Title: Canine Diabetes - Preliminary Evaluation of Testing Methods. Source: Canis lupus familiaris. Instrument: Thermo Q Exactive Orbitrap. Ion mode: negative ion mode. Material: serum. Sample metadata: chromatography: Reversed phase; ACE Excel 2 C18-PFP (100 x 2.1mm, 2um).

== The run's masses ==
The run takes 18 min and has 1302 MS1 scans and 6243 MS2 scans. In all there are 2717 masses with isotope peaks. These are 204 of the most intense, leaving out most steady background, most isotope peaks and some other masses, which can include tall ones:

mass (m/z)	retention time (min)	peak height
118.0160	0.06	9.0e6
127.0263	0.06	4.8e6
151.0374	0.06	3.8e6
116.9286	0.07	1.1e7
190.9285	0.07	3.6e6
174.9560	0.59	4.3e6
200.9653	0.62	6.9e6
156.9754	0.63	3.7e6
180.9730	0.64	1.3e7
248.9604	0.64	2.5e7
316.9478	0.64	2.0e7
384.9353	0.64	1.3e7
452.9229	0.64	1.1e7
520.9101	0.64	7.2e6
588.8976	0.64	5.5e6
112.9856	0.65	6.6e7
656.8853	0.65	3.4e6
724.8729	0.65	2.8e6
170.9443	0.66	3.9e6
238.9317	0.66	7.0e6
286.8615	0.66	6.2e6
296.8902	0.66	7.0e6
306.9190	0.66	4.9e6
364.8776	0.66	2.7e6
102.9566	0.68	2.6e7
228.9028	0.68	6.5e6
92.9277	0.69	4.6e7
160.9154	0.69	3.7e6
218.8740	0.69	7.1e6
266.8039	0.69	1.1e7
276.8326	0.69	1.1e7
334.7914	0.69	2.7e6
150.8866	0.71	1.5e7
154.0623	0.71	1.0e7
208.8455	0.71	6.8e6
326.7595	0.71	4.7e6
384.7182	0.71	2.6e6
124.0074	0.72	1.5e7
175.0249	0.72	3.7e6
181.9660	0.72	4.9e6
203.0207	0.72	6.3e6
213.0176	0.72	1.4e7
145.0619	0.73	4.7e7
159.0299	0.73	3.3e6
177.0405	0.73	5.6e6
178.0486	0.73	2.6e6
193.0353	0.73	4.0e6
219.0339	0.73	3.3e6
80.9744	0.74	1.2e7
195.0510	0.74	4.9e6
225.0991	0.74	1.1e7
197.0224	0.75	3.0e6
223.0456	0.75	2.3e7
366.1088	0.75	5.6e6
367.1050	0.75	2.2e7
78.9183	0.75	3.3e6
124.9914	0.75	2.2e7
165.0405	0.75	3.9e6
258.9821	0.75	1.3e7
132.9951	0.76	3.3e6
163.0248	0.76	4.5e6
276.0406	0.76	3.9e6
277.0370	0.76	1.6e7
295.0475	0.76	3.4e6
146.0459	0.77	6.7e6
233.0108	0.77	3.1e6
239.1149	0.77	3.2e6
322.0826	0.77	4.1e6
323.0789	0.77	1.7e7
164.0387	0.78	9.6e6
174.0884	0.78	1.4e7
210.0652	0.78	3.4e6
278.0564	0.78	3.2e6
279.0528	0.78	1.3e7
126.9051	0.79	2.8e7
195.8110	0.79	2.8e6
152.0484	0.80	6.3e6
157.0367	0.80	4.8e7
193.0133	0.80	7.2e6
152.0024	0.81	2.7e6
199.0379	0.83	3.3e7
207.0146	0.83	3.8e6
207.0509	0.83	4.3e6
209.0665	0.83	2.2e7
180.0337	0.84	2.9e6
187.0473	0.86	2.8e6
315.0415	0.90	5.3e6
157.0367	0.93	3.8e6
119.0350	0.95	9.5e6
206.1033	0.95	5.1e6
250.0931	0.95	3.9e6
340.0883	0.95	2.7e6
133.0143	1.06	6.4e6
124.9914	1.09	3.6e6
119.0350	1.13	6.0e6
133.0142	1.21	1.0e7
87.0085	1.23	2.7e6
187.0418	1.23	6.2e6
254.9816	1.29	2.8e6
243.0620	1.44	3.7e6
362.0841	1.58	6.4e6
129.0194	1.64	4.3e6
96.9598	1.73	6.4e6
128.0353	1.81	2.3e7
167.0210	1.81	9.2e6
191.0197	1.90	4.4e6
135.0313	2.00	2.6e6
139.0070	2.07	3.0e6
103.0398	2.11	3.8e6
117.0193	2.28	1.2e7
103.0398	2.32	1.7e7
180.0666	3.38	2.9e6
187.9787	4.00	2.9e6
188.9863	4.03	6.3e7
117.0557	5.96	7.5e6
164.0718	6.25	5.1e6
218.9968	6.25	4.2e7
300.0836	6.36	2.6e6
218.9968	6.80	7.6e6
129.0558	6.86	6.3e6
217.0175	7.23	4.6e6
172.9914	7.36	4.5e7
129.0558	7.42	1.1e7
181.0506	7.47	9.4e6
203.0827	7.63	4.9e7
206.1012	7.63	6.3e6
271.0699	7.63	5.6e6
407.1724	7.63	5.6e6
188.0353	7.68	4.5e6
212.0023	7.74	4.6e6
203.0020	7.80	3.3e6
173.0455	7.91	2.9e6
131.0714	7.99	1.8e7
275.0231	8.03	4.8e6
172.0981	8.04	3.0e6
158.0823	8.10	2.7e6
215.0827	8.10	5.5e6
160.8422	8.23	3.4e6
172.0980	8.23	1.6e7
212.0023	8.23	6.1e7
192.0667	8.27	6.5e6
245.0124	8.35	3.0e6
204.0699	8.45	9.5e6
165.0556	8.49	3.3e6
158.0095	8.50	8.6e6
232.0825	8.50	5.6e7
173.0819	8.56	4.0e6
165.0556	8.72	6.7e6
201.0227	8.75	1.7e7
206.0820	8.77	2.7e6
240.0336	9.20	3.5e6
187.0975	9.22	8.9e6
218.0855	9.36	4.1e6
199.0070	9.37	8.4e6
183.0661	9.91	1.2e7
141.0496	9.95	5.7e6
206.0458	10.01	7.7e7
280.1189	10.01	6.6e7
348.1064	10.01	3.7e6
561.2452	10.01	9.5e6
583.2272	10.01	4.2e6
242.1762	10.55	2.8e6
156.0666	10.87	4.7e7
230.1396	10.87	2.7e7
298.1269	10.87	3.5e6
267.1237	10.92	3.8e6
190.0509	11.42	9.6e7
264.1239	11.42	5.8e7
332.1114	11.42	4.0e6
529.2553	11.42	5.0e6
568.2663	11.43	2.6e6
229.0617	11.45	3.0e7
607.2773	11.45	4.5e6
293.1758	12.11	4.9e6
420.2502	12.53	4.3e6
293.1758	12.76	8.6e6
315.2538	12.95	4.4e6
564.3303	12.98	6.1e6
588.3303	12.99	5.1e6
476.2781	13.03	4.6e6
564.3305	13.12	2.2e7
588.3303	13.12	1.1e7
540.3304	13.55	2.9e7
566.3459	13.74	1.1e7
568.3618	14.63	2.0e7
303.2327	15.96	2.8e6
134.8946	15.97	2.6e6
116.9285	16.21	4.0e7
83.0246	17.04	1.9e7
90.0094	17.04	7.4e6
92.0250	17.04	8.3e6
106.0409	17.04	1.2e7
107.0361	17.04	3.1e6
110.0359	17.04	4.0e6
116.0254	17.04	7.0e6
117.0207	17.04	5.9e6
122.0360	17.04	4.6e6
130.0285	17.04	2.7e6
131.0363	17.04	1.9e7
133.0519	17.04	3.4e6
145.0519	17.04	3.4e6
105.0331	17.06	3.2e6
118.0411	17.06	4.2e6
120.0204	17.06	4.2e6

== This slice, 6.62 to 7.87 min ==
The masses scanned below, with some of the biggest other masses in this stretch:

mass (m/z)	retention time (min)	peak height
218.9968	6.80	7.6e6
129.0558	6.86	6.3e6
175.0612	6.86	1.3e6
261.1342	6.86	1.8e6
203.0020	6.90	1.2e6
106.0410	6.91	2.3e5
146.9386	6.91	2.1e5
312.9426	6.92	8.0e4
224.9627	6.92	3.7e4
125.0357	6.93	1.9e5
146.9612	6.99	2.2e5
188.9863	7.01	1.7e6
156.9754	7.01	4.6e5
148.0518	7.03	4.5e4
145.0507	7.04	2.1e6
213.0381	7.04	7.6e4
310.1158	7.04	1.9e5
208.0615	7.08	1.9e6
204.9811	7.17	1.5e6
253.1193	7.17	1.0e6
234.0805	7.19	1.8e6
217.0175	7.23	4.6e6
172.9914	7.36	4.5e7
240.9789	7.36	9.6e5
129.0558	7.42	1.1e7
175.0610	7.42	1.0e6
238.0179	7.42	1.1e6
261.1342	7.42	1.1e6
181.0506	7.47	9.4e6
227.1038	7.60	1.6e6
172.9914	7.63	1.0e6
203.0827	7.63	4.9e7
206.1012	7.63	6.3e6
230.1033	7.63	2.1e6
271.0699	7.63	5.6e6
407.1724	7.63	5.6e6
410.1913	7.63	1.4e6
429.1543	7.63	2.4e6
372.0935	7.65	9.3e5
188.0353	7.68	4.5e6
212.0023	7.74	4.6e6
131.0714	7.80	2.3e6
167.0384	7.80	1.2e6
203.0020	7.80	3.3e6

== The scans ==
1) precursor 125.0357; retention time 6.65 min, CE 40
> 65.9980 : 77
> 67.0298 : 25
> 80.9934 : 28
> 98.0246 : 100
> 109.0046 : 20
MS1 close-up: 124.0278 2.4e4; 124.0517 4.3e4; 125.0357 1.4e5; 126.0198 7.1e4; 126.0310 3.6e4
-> Ion C5H5N2O2-, likely [M-H]- of C5H6N2O2; structure open. (p = 0.97).
Structure candidates for C5H6N2O2 [M-H]-, most likely first:
- methyl 1H-pyrazole-4-carboxylate, COC(=O)c1cn[nH]c1, p=0.07
- methyl (E)-3-amino-2-cyanoprop-2-enoate, COC(=O)C(C#N)=CN, p=0.05
- not listed, p=0.88
Assigned peaks:
- 65.9980 = C3NO- (C2H5NO lost)
- 67.0298 = C3H3N2- (C2H2O2 lost)
- 98.0246 = C4H4NO2- (HCN lost)
- 109.0046 = C4HN2O2- (CH4 lost)

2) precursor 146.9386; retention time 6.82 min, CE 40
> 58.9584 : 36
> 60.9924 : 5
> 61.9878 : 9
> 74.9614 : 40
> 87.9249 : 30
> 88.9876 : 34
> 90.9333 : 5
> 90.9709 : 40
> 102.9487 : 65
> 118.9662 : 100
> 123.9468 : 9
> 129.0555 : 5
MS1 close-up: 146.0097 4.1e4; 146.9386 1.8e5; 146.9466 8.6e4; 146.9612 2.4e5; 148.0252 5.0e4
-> Reads as inorganic or metal-containing ion. (p = 0.80) The spectrum may be mixed.

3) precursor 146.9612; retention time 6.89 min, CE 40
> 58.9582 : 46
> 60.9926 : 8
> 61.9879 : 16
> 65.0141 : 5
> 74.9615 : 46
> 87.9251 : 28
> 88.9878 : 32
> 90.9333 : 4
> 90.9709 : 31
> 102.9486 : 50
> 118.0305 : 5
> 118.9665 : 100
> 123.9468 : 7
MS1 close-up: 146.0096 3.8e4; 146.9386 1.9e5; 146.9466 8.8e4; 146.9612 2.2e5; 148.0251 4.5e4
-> Reads as inorganic or metal-containing ion. (p = 0.80) The spectrum may be mixed.

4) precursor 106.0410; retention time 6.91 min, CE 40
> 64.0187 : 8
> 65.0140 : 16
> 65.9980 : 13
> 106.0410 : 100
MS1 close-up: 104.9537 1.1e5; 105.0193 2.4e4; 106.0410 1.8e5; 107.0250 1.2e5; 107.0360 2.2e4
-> Ion C5H4N3-, likely [M-H]- of C5H5N3; structure open. (p = 0.95).
Assigned peaks:
- 64.0187 = C4H2N- (CH2N2 lost)
- 65.0140 = C3HN2- (C2H3N lost)
- 106.0410 = C5H4N3- precursor

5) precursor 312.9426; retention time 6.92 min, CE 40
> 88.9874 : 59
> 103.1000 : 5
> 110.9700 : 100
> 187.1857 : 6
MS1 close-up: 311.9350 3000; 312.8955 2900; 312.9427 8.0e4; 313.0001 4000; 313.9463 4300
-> Reads as inorganic or metal-containing ion. (p = 0.65)

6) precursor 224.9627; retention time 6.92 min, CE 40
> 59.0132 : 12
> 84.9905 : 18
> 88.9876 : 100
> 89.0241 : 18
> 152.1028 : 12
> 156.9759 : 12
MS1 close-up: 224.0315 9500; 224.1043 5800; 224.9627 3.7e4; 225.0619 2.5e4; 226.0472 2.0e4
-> Ion formula C6H6ClO5S-; adduct and structure open. Another ion of the same compound would help confirm this. (p = 0.92).
Assigned peaks:
- 59.0132 = C2H3O2-
- 88.9876 = C2HO4-
- 89.0241 = C3H5O3-

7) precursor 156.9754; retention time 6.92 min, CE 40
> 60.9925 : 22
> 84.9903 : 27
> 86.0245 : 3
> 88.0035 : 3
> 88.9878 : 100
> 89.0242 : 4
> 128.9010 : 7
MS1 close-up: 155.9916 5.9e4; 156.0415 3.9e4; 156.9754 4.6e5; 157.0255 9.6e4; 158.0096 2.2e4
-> Probably not a sample metabolite as such: magnesium adduct ion, MgC5H2O3Na-. (p = 0.51)

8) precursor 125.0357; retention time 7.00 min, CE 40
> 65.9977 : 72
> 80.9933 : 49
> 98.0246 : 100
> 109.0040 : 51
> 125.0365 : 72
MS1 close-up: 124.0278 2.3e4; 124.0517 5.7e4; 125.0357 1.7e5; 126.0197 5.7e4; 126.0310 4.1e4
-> Ion C5H5N2O2-, likely [M-H]- of C5H6N2O2; structure open. (p = 0.89).
Structure candidates for C5H6N2O2 [M-H]-, most likely first:
- 5-methyl-1,3-diazabicyclo[3.1.0]hexane-2,4-dione, CC12CN1C(=O)NC2=O, p=0.07
- 2-methyl-1,2-dihydropyrazine-3,6-dione, CC1NC(=O)C=NC1=O, p=0.03
- not listed, p=0.90
Assigned peaks:
- 65.9977 = C3NO- (C2H5NO lost)
- 98.0246 = C4H4NO2- (HCN lost)
- 109.0040 = C4HN2O2- (CH4 lost)
- 125.0365 = C5H5N2O2- precursor

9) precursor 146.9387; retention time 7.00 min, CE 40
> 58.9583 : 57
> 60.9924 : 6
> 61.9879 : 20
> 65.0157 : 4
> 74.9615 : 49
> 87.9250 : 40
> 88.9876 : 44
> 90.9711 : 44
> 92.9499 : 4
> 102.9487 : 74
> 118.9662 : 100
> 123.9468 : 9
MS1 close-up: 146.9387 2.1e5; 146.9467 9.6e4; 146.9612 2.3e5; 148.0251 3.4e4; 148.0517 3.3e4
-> Reads as inorganic or metal-containing ion. (p = 0.80) The spectrum may be mixed.

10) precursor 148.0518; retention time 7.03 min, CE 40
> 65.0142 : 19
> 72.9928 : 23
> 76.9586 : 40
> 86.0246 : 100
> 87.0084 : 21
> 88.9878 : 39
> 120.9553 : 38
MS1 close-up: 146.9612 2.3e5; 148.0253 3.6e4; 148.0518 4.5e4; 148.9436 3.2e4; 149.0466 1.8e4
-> No confident match or formula. The spectrum may be mixed.

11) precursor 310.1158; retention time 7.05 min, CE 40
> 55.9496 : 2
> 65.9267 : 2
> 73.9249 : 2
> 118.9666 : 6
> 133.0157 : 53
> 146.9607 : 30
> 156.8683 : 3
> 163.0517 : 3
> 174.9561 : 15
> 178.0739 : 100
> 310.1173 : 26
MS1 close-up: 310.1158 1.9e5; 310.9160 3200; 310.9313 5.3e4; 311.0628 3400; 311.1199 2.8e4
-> Ion C12H16N5O5-, likely [M-H]- of C12H17N5O5; structure open. (p = 0.99).
Structure candidates for C12H17N5O5 [M-H]-, most likely first:
- CCNc1nc2c(ncn2C2OC(CO)C(O)C2O)c(=O)[nH]1, p=0.10
- N2,N2-Dimethylguanosine, CN(C)c1nc2c(ncn2C2OC(CO)C(O)C2O)c(=O)[nH]1, p=0.05
- not listed, p=0.85
Assigned peaks:
- 178.0739 = C7H8N5O-
- 310.1173 = C12H16N5O5- precursor

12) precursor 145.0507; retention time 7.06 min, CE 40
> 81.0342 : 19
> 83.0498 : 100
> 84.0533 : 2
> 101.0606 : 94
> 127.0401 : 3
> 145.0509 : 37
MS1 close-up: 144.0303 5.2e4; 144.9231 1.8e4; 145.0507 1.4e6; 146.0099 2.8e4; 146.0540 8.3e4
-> Ion formula C6H9O4-; adduct and structure open. (p = 1.00). Class: Fatty Acyls.
Assigned peaks:
- 81.0342 = C5H5O- (CH2O2 + H2O lost)
- 83.0498 = C5H7O- (CH2O3 lost)
- 101.0606 = C5H9O2- (CO2 lost)
- 145.0509 = C6H9O4- precursor

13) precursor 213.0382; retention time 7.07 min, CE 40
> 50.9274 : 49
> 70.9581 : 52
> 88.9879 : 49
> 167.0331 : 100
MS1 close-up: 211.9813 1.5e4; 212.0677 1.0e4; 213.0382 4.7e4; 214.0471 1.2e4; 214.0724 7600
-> Ion formula C7H10NaO6-; adduct and structure open. Another ion of the same compound would help confirm this. (p = 0.95).
Assigned peaks:
- 88.9879 = C2HO4-
- 167.0331 = C6H8NaO4- (CH2O2 lost)

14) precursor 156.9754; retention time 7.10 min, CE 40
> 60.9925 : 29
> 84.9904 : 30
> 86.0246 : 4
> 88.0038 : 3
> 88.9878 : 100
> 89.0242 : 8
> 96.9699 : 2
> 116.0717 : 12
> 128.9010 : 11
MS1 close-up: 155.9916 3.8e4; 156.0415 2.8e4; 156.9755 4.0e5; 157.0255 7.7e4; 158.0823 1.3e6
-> Probably not a sample metabolite as such: magnesium adduct ion, MgC5H2O3Na-. (p = 0.51)

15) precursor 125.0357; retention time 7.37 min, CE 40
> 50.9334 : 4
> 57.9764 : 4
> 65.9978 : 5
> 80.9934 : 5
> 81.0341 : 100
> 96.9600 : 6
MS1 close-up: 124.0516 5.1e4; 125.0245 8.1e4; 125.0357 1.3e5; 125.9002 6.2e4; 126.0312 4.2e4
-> Ion formula C5H5N2O2-; adduct and structure open. This scan alone may not settle the call.

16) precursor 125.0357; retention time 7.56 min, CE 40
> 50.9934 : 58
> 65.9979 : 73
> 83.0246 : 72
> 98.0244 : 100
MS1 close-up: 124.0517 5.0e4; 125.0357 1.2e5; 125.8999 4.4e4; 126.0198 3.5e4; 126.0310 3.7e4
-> Ion C5H5N2O2-, likely [M-H]- of C5H6N2O2; structure open. (p = 0.89).
Structure candidates for C5H6N2O2 [M-H]-, most likely first:
- 4-hydroxyimino-1H-pyridin-2-one, O=C1CC(=NO)C=CN1, p=0.26
- 2-amino-4H-1,4-oxazine-3-carbaldehyde, NC1=C(C=O)NC=CO1, p=0.03
- not listed, p=0.71
Assigned peaks:
- 65.9979 = C3NO- (C2H5NO lost)
- 83.0246 = C3H3N2O- (C2H2O lost)
- 98.0244 = C4H4NO2- (HCN lost)

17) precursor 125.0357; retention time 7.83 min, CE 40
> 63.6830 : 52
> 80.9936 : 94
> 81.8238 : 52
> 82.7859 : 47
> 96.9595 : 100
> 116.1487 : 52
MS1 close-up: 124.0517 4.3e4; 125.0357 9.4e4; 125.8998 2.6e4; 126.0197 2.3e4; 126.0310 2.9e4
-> Ion formula C5H5N2O2-; adduct and structure open. This scan alone may not settle the call. Some main peaks are unassigned, so the spectrum may be mixed.

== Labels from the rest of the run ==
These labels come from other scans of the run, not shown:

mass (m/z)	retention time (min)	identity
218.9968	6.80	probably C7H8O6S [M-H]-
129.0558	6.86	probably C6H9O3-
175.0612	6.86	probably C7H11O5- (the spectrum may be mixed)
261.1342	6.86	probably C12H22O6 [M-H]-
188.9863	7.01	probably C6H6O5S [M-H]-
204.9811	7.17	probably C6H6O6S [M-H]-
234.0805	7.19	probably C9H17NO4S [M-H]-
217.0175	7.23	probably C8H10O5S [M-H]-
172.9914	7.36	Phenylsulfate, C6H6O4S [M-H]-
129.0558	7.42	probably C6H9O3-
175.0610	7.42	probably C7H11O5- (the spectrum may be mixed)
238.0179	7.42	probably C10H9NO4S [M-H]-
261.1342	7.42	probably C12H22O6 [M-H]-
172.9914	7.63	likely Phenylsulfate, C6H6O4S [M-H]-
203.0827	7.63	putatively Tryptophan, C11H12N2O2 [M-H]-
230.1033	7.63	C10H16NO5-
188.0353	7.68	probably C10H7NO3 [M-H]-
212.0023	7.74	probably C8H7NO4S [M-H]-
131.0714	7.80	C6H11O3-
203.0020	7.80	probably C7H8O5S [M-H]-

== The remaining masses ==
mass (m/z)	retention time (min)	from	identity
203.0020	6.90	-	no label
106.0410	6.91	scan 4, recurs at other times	probably C5H5N3 [M-H]- (perhaps background, or a peak's tail)
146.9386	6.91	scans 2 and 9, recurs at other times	probably an inorganic or metal-containing ion (perhaps background, or a peak's tail)
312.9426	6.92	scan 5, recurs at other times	probably an inorganic or metal-containing ion (perhaps background, or a peak's tail)
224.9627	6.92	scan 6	probably C6H6ClO5S-
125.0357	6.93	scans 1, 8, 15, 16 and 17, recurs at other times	probably C5H6N2O2 [M-H]- (perhaps background, or a peak's tail)
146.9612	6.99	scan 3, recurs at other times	probably an inorganic or metal-containing ion (perhaps background, or a peak's tail)
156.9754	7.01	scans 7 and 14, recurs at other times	probably a magnesium adduct ion (perhaps background, or a peak's tail)
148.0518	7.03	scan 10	no label
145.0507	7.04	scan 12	C6H9O4-
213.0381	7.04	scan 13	probably C7H10NaO6-
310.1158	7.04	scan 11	probably C12H17N5O5 [M-H]-
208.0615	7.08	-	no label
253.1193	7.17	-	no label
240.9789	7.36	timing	probably [M-H+HCOONa]- of the molecule that gives 172.9914 (Phenylsulfate)
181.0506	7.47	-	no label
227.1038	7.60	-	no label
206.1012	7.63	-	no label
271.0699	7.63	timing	probably [M-H+HCOONa]- of the molecule that gives 203.0827 (putatively Tryptophan)
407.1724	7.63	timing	probably [2M-H]- of the molecule that gives 203.0827 (putatively Tryptophan)
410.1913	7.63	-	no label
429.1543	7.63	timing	probably [2M+Na-2H]- of the molecule that gives 203.0827 (putatively Tryptophan)
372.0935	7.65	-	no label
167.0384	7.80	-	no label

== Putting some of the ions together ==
- At 7.36 min, 2 masses probably come from one molecule, Phenylsulfate (C6H6O4S): 172.9914 [M-H]- and 240.9789 [M-H+HCOONa]-.
- At 7.63 min, 4 masses probably come from one molecule, putatively Tryptophan (C11H12N2O2): 203.0827 [M-H]-, 271.0699 [M-H+HCOONa]-, 407.1724 [2M-H]- and 429.1543 [2M+Na-2H]-.